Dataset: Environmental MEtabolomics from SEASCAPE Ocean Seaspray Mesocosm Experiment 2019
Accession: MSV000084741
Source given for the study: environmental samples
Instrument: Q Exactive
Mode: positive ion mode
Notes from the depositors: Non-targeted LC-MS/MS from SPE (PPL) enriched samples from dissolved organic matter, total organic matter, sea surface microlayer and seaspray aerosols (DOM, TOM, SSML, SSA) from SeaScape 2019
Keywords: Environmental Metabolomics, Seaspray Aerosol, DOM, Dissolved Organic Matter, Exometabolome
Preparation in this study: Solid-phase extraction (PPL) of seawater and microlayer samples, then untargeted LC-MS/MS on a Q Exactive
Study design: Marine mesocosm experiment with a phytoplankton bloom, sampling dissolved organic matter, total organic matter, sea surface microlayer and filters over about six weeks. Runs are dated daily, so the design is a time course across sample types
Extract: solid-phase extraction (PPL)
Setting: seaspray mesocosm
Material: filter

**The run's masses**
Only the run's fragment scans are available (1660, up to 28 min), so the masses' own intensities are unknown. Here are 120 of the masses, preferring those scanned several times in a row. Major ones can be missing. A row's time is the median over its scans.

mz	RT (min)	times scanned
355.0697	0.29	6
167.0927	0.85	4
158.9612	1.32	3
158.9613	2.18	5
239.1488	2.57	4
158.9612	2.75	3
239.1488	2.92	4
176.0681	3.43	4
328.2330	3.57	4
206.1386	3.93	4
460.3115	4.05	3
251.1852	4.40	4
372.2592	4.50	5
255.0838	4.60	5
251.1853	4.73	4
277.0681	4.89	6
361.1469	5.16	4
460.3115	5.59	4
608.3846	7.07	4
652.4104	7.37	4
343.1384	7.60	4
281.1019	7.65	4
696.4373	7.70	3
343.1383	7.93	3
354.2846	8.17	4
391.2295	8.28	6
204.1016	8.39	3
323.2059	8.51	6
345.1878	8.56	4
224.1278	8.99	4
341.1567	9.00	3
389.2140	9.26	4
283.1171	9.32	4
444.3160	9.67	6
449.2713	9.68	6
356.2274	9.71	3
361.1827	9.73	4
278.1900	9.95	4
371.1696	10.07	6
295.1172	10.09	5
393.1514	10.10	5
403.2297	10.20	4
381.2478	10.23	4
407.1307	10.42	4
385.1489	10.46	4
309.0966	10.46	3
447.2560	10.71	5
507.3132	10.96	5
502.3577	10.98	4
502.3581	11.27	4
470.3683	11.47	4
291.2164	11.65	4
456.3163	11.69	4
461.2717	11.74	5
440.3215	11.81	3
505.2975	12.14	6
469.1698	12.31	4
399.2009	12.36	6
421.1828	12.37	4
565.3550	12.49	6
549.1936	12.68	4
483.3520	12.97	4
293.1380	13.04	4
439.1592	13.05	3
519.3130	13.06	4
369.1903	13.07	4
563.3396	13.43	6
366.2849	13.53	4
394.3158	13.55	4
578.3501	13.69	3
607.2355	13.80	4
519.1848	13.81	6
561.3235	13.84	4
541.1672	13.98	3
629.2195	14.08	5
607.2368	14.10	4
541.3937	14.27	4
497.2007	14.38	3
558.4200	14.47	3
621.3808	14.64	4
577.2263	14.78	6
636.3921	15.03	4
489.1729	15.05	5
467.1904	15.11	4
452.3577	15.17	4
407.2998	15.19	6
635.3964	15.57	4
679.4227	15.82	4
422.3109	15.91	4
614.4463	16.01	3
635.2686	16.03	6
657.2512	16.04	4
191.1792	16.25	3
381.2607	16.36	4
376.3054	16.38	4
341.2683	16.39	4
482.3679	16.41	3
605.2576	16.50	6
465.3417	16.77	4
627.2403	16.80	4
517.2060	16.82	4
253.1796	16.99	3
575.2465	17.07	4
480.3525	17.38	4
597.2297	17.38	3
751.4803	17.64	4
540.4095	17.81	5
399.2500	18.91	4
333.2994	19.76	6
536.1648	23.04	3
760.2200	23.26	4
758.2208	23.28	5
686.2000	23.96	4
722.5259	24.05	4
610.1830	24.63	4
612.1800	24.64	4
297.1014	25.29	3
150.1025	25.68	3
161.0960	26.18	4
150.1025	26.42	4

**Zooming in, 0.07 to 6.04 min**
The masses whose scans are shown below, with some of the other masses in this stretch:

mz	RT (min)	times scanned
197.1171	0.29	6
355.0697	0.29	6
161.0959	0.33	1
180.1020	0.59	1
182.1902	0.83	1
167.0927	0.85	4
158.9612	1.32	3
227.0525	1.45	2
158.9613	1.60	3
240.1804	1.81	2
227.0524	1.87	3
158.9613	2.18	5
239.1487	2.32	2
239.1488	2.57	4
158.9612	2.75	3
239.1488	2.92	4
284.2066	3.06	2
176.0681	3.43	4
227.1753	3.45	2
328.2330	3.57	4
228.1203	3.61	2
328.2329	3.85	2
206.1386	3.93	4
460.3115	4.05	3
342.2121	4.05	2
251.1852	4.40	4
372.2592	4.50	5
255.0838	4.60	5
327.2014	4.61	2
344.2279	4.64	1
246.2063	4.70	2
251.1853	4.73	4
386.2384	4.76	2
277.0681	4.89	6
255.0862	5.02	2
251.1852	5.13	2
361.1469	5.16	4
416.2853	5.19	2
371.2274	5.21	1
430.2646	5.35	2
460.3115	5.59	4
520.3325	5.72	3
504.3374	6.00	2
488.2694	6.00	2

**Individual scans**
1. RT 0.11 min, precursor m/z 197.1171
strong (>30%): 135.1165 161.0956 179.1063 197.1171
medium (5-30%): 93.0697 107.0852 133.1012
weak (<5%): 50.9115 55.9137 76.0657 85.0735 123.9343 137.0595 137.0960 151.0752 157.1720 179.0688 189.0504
Neutral formula C11H16O3 ([M+H]+); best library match Loliolide, SMILES O=C1C=C2C(C)(C)CC(O)CC2(C)O1. No standard was run, so an isomer is possible. Compound class: Organoheterocyclic compounds > Benzofurans.
Fragment ions:
- 197.1171: C11H17O3+ precursor
- 179.1063: C11H15O2+
- 161.0956: C11H13O+
- 151.0752: C9H11O2+
- 137.0960: C9H13O+
- 137.0595: C8H9O2+
- 135.1165: C10H15+
- 133.1012: C10H13+
- 107.0852: C8H11+
- 93.0697: C7H9+

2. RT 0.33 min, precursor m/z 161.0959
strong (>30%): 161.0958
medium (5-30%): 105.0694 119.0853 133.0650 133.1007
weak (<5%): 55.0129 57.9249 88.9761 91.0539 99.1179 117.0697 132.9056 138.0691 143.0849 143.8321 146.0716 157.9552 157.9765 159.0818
Composition C11H13O+; not identified further. Possibly formed in the source. Confidence 1.00.
Fragment ions:
- 161.0958: C11H13O+ precursor
- 146.0716: C10H10O+•
- 143.0849: C11H11+
- 133.1007: C10H13+
- 133.0650: C9H9O+
- 119.0853: C9H11+
- 117.0697: C9H9+
- 105.0694: C8H9+
- 91.0539: C7H7+

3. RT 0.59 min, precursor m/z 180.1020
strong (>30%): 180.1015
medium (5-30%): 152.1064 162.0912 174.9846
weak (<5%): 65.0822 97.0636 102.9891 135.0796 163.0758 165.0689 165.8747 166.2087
Ion C10H14NO2+, likely [M+H]+ of C10H13NO2; structure open. Confidence 0.74.
Fragment ions:
- 180.1015: C10H14NO2+ precursor
- 163.0758: C10H11O2+
- 162.0912: C10H12NO+
- 152.1064: C9H14NO+
- 135.0796: C9H11O+
- 97.0636: C6H9O+

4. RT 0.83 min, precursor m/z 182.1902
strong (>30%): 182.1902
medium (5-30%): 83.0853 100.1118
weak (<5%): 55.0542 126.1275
Composition C12H24N+; not identified further. Confidence 1.00.
Fragment ions:
- 182.1902: C12H24N+ precursor
- 126.1275: C8H16N+
- 100.1118: C6H14N+
- 83.0853: C6H11+
- 55.0542: C4H7+

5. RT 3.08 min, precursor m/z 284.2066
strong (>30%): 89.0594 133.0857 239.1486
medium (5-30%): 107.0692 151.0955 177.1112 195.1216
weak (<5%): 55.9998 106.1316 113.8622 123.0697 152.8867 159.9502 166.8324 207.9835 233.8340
[M+NH4]+ of C12H26O6; best candidate, uncertain: 3,6,9,12,15-Pentaoxaheptadecan-1-ol, CCOCCOCCOCCOCCOCCO. Confidence 0.54. Likely class: Organooxygen compounds.
Structure candidates for C12H26O6 [M+NH4]+, most likely first:
- 3,6,9,12,15-Pentaoxaheptadecan-1-ol, CCOCCOCCOCCOCCOCCO (0.54)
- other (0.46)
Fragment ions:
- 239.1486: C10H23O6+
- 195.1216: C8H19O5+
- 151.0955: C6H15O4+
- 133.0857: C6H13O3+
- 107.0692: C4H11O3+
- 89.0594: C4H9O2+

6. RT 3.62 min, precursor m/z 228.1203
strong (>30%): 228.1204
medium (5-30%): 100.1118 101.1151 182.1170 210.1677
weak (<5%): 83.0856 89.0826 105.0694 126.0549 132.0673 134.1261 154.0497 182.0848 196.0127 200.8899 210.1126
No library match. No confident formula. By mass alone: 154.0497 C7H8NO3+, 100.1118 C6H14N+, 83.0856 C6H11+.

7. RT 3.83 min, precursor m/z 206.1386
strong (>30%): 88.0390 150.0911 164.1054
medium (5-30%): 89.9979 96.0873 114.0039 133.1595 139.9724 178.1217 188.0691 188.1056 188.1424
Best ion formula, uncertain: C9H20NO4+.

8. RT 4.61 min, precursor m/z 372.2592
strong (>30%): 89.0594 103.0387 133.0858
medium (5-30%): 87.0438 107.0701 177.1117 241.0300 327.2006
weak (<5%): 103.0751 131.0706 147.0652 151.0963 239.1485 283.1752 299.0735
Ion C16H38NO8+, likely [M+NH4]+ of C16H34O8; structure open. Confidence 0.83. Likely class: Organooxygen compounds.
Fragment ions:
- 327.2006: C14H31O8+
- 177.1117: C8H17O4+
- 147.0652: C6H11O4+
- 133.0858: C6H13O3+
- 107.0701: C4H11O3+
- 103.0387: C4H7O3+
- 89.0594: C4H9O2+
- 87.0438: C4H7O2+

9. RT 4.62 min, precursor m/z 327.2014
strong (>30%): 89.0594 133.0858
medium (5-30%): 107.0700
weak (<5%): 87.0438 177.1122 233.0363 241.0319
[M+H]+ of C14H30O8; best candidate, uncertain: heptaethylene glycol, OCCOCCOCCOCCOCCOCCOCCO. Confidence 0.58.
Structure candidates for C14H30O8 [M+H]+, most likely first:
- heptaethylene glycol, OCCOCCOCCOCCOCCOCCOCCO (0.58)
- other (0.42)
Fragment ions:
- 133.0858: C6H13O3+
- 107.0700: C4H11O3+
- 89.0594: C4H9O2+

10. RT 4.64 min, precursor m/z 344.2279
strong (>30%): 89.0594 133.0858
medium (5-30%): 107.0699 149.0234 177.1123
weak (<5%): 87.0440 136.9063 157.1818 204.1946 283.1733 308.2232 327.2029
Elutes with scan 9, and together they fit one molecule, C14H30O8, as [M+H]+ there and [M+NH4]+ here. C14H30O8, seen as [M+NH4]+; assigned to heptaethylene glycol, OCCOCCOCCOCCOCCOCCOCCO. Confidence 0.94. Likely class: Organooxygen compounds.
Structure candidates for C14H30O8 [M+NH4]+, most likely first:
- heptaethylene glycol, OCCOCCOCCOCCOCCOCCOCCO (0.94)
- other (0.06)
Fragment ions:
- 177.1123: C8H17O4+
- 133.0858: C6H13O3+
- 107.0699: C4H11O3+
- 89.0594: C4H9O2+

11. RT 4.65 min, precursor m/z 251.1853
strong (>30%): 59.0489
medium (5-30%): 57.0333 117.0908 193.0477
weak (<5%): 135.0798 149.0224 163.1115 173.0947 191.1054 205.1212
[M+H]+ of C12H26O5; best candidate, uncertain: Tetrapropylene glycol, CC(O)COC(C)COC(C)COC(C)CO. Confidence 0.51. Likely class: Organooxygen compounds.
Structure candidates for C12H26O5 [M+H]+, most likely first:
- Tetrapropylene glycol, CC(O)COC(C)COC(C)COC(C)CO (0.51)
- CC(O)COCC(C)OC(C)COCC(C)O (0.07)
- 1-[2-[2-(2-hydroxypropoxy)propoxy]propoxy]propan-2-ol, CC(O)COCC(C)OCC(C)OCC(C)O (0.06)
- 3-[3-[3-(3-hydroxypropoxy)propoxy]propoxy]propan-1-ol, OCCCOCCCOCCCOCCCO (0.04)
- other (0.32)
Fragment ions:
- 117.0908: C6H13O2+
- 59.0489: C3H7O+
- 57.0333: C3H5O+

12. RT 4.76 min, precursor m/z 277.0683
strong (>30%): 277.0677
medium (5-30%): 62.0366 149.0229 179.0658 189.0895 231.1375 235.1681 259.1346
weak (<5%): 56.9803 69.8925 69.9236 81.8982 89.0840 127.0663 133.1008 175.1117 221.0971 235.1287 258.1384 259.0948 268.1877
Best ion formula, uncertain: C12H14NaO6+. This ion alone may not settle the call.

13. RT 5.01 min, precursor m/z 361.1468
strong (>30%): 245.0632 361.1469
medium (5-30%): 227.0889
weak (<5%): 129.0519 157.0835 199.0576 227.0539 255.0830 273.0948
Ion C14H26NaO9+, likely [M+Na]+ of C14H26O9; structure open. Confidence 0.87.
Fragment ions:
- 361.1469: C14H26NaO9+ precursor
- 245.0632: C8H14NaO7+
- 227.0889: C9H16NaO5+
- 199.0576: C7H12NaO5+
- 157.0835: C6H14NaO3+
- 129.0519: C4H10NaO3+

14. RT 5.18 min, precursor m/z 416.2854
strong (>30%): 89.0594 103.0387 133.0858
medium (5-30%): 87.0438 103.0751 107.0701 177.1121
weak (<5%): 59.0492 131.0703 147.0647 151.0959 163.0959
Ion C18H42NO9+, likely [M+NH4]+ of C18H38O9; structure open. Confidence 0.75. Likely class: Organooxygen compounds.
Fragment ions:
- 177.1121: C8H17O4+
- 147.0647: C6H11O4+
- 133.0858: C6H13O3+
- 131.0703: C6H11O3+
- 107.0701: C4H11O3+
- 103.0751: C5H11O2+
- 103.0387: C4H7O3+
- 89.0594: C4H9O2+
- 87.0438: C4H7O2+

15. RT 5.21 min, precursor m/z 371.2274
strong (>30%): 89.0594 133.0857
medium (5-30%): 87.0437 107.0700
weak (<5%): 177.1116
[M+H]+ of C16H34O9, probably Octaethylene glycol, OCCOCCOCCOCCOCCOCCOCCOCCO. Confidence 0.78. Likely class: Organooxygen compounds.
Structure candidates for C16H34O9 [M+H]+, most likely first:
- Octaethylene glycol, OCCOCCOCCOCCOCCOCCOCCOCCO (0.78)
- other (0.22)
Fragment ions:
- 133.0857: C6H13O3+
- 107.0700: C4H11O3+
- 89.0594: C4H9O2+
- 87.0437: C4H7O2+

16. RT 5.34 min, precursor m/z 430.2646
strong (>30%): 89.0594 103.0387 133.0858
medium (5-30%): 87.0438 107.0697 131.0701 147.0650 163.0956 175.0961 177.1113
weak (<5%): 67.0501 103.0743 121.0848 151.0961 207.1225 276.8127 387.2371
[M+NH4]+ of C18H36O10; best candidate, uncertain: CCOC(=O)COCCOCCOCCOCCOCCOCCOCCO. Confidence 0.70. Likely class: Carboxylic acids and derivatives.
Structure candidates for C18H36O10 [M+NH4]+, most likely first:
- CCOC(=O)COCCOCCOCCOCCOCCOCCOCCO (0.70)
- COC(=O)CCOCCOCCOCCOCCOCCOCCOCCO (0.05)
- other (0.25)
Fragment ions:
- 177.1113: C8H17O4+
- 175.0961: C8H15O4+
- 163.0956: C7H15O4+
- 147.0650: C6H11O4+
- 133.0858: C6H13O3+
- 131.0701: C6H11O3+
- 107.0697: C4H11O3+
- 103.0387: C4H7O3+
- 89.0594: C4H9O2+
- 87.0438: C4H7O2+

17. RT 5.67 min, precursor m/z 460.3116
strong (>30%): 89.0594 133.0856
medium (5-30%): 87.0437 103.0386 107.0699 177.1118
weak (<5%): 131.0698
[M+NH4]+ of C20H42O10; best candidate, uncertain: PEG-10EO, CCOCCOCCOCCOCCOCCOCCOCCOCCOCCO. Confidence 0.53. Likely class: Organooxygen compounds.
Structure candidates for C20H42O10 [M+NH4]+, most likely first:
- PEG-10EO, CCOCCOCCOCCOCCOCCOCCOCCOCCOCCO (0.53)
- other (0.47)
Fragment ions:
- 177.1118: C8H17O4+
- 133.0856: C6H13O3+
- 107.0699: C4H11O3+
- 103.0386: C4H7O3+
- 89.0594: C4H9O2+
- 87.0437: C4H7O2+

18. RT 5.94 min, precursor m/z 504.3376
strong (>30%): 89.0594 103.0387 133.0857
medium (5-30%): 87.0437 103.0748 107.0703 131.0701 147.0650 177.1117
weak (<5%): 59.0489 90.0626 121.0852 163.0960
Ion C22H50NO11+, likely [M+NH4]+ of C22H46O11; structure open. Confidence 0.76. Likely class: Organooxygen compounds.
Fragment ions:
- 177.1117: C8H17O4+
- 147.0650: C6H11O4+
- 133.0857: C6H13O3+
- 131.0701: C6H11O3+
- 107.0703: C4H11O3+
- 103.0748: C5H11O2+
- 103.0387: C4H7O3+
- 89.0594: C4H9O2+
- 87.0437: C4H7O2+

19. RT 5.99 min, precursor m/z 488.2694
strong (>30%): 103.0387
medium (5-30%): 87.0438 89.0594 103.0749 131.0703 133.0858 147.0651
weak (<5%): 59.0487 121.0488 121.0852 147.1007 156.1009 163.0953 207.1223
Ion C20H42NO12+, likely [M+NH4]+ of C20H38O12; structure open. Confidence 0.88.
Structure candidates for C20H38O12 [M+NH4]+, most likely first:
- CCOC(=O)COCCOCCOCCOCCOCCOCCOCCOCC(=O)O (in silico) (0.15)
- COC(=O)CCOCCOCCOCCOCCOCCOCCOCCOCC(=O)O (0.13)
- COC(=O)COCCOCCOCCOCCOCCOCCOCCOCC(=O)OC (0.04)
- CC(=O)OCCOCCOCCOCCOCCOCCOCCOCCOCC(=O)O (0.03)
- other (0.65)
Fragment ions:
- 147.0651: C6H11O4+
- 133.0858: C6H13O3+
- 131.0703: C6H11O3+
- 121.0852: C5H13O3+
- 103.0749: C5H11O2+
- 103.0387: C4H7O3+
- 89.0594: C4H9O2+
- 87.0438: C4H7O2+

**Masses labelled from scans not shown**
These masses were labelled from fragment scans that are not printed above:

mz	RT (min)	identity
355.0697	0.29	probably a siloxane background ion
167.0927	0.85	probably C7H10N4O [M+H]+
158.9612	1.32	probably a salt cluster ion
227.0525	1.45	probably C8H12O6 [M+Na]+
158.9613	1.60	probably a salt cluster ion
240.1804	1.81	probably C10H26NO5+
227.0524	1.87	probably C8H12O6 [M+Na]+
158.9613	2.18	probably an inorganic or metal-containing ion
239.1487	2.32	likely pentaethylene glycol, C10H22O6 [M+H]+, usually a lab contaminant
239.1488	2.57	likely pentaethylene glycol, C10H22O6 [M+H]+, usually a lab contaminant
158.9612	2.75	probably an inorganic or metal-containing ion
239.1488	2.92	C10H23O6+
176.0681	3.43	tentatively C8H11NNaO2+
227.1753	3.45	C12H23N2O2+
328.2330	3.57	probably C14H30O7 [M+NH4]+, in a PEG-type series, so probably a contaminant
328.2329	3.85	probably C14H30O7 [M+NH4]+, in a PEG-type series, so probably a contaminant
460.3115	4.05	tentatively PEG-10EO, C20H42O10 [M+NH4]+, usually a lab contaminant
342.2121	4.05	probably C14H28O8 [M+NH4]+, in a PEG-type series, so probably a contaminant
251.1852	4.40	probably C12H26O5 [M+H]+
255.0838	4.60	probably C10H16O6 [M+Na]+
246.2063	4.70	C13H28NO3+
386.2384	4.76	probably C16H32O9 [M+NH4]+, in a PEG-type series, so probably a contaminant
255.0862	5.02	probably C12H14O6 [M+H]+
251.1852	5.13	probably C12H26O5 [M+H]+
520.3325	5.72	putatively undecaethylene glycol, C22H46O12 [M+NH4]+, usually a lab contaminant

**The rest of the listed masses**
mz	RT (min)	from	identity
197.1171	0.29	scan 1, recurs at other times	putatively Loliolide, C11H16O3 [M+H]+ (perhaps background, or a peak's tail)
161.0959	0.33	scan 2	C11H13O+
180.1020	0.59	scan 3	probably C10H13NO2 [M+H]+
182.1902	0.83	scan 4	C12H24N+
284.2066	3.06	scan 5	tentatively 3,6,9,12,15-Pentaoxaheptadecan-1-ol, C12H26O6 [M+NH4]+, usually a lab contaminant
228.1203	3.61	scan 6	unknown
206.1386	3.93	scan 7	tentatively C9H20NO4+
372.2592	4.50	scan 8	probably C16H34O8 [M+NH4]+, in a PEG-type series, so probably a contaminant
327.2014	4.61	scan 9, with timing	probably [M+H]+ of the molecule that gives 344.2279 (heptaethylene glycol), usually a lab contaminant
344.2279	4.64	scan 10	heptaethylene glycol, C14H30O8 [M+NH4]+, usually a lab contaminant
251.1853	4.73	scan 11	tentatively Tetrapropylene glycol, C12H26O5 [M+H]+, usually a lab contaminant
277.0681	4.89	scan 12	tentatively C12H14NaO6+
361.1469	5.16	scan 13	probably C14H26O9 [M+Na]+
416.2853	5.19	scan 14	probably C18H38O9 [M+NH4]+, in a PEG-type series, so probably a contaminant
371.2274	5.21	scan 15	likely Octaethylene glycol, C16H34O9 [M+H]+, usually a lab contaminant
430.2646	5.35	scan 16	tentatively CCOC(=O)COCCOCCOCCOCCOCCOCCOCCO, C18H36O10 [M+NH4]+, usually a lab contaminant
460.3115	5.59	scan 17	tentatively PEG-10EO, C20H42O10 [M+NH4]+, usually a lab contaminant
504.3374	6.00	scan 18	probably C22H46O11 [M+NH4]+, in a PEG-type series, so probably a contaminant
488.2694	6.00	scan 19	probably C20H38O12 [M+NH4]+

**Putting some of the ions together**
- At 4.64 min, 2 masses probably come from one molecule, heptaethylene glycol (C14H30O8), usually a lab contaminant: 344.2279 [M+NH4]+ and 327.2014 [M+H]+.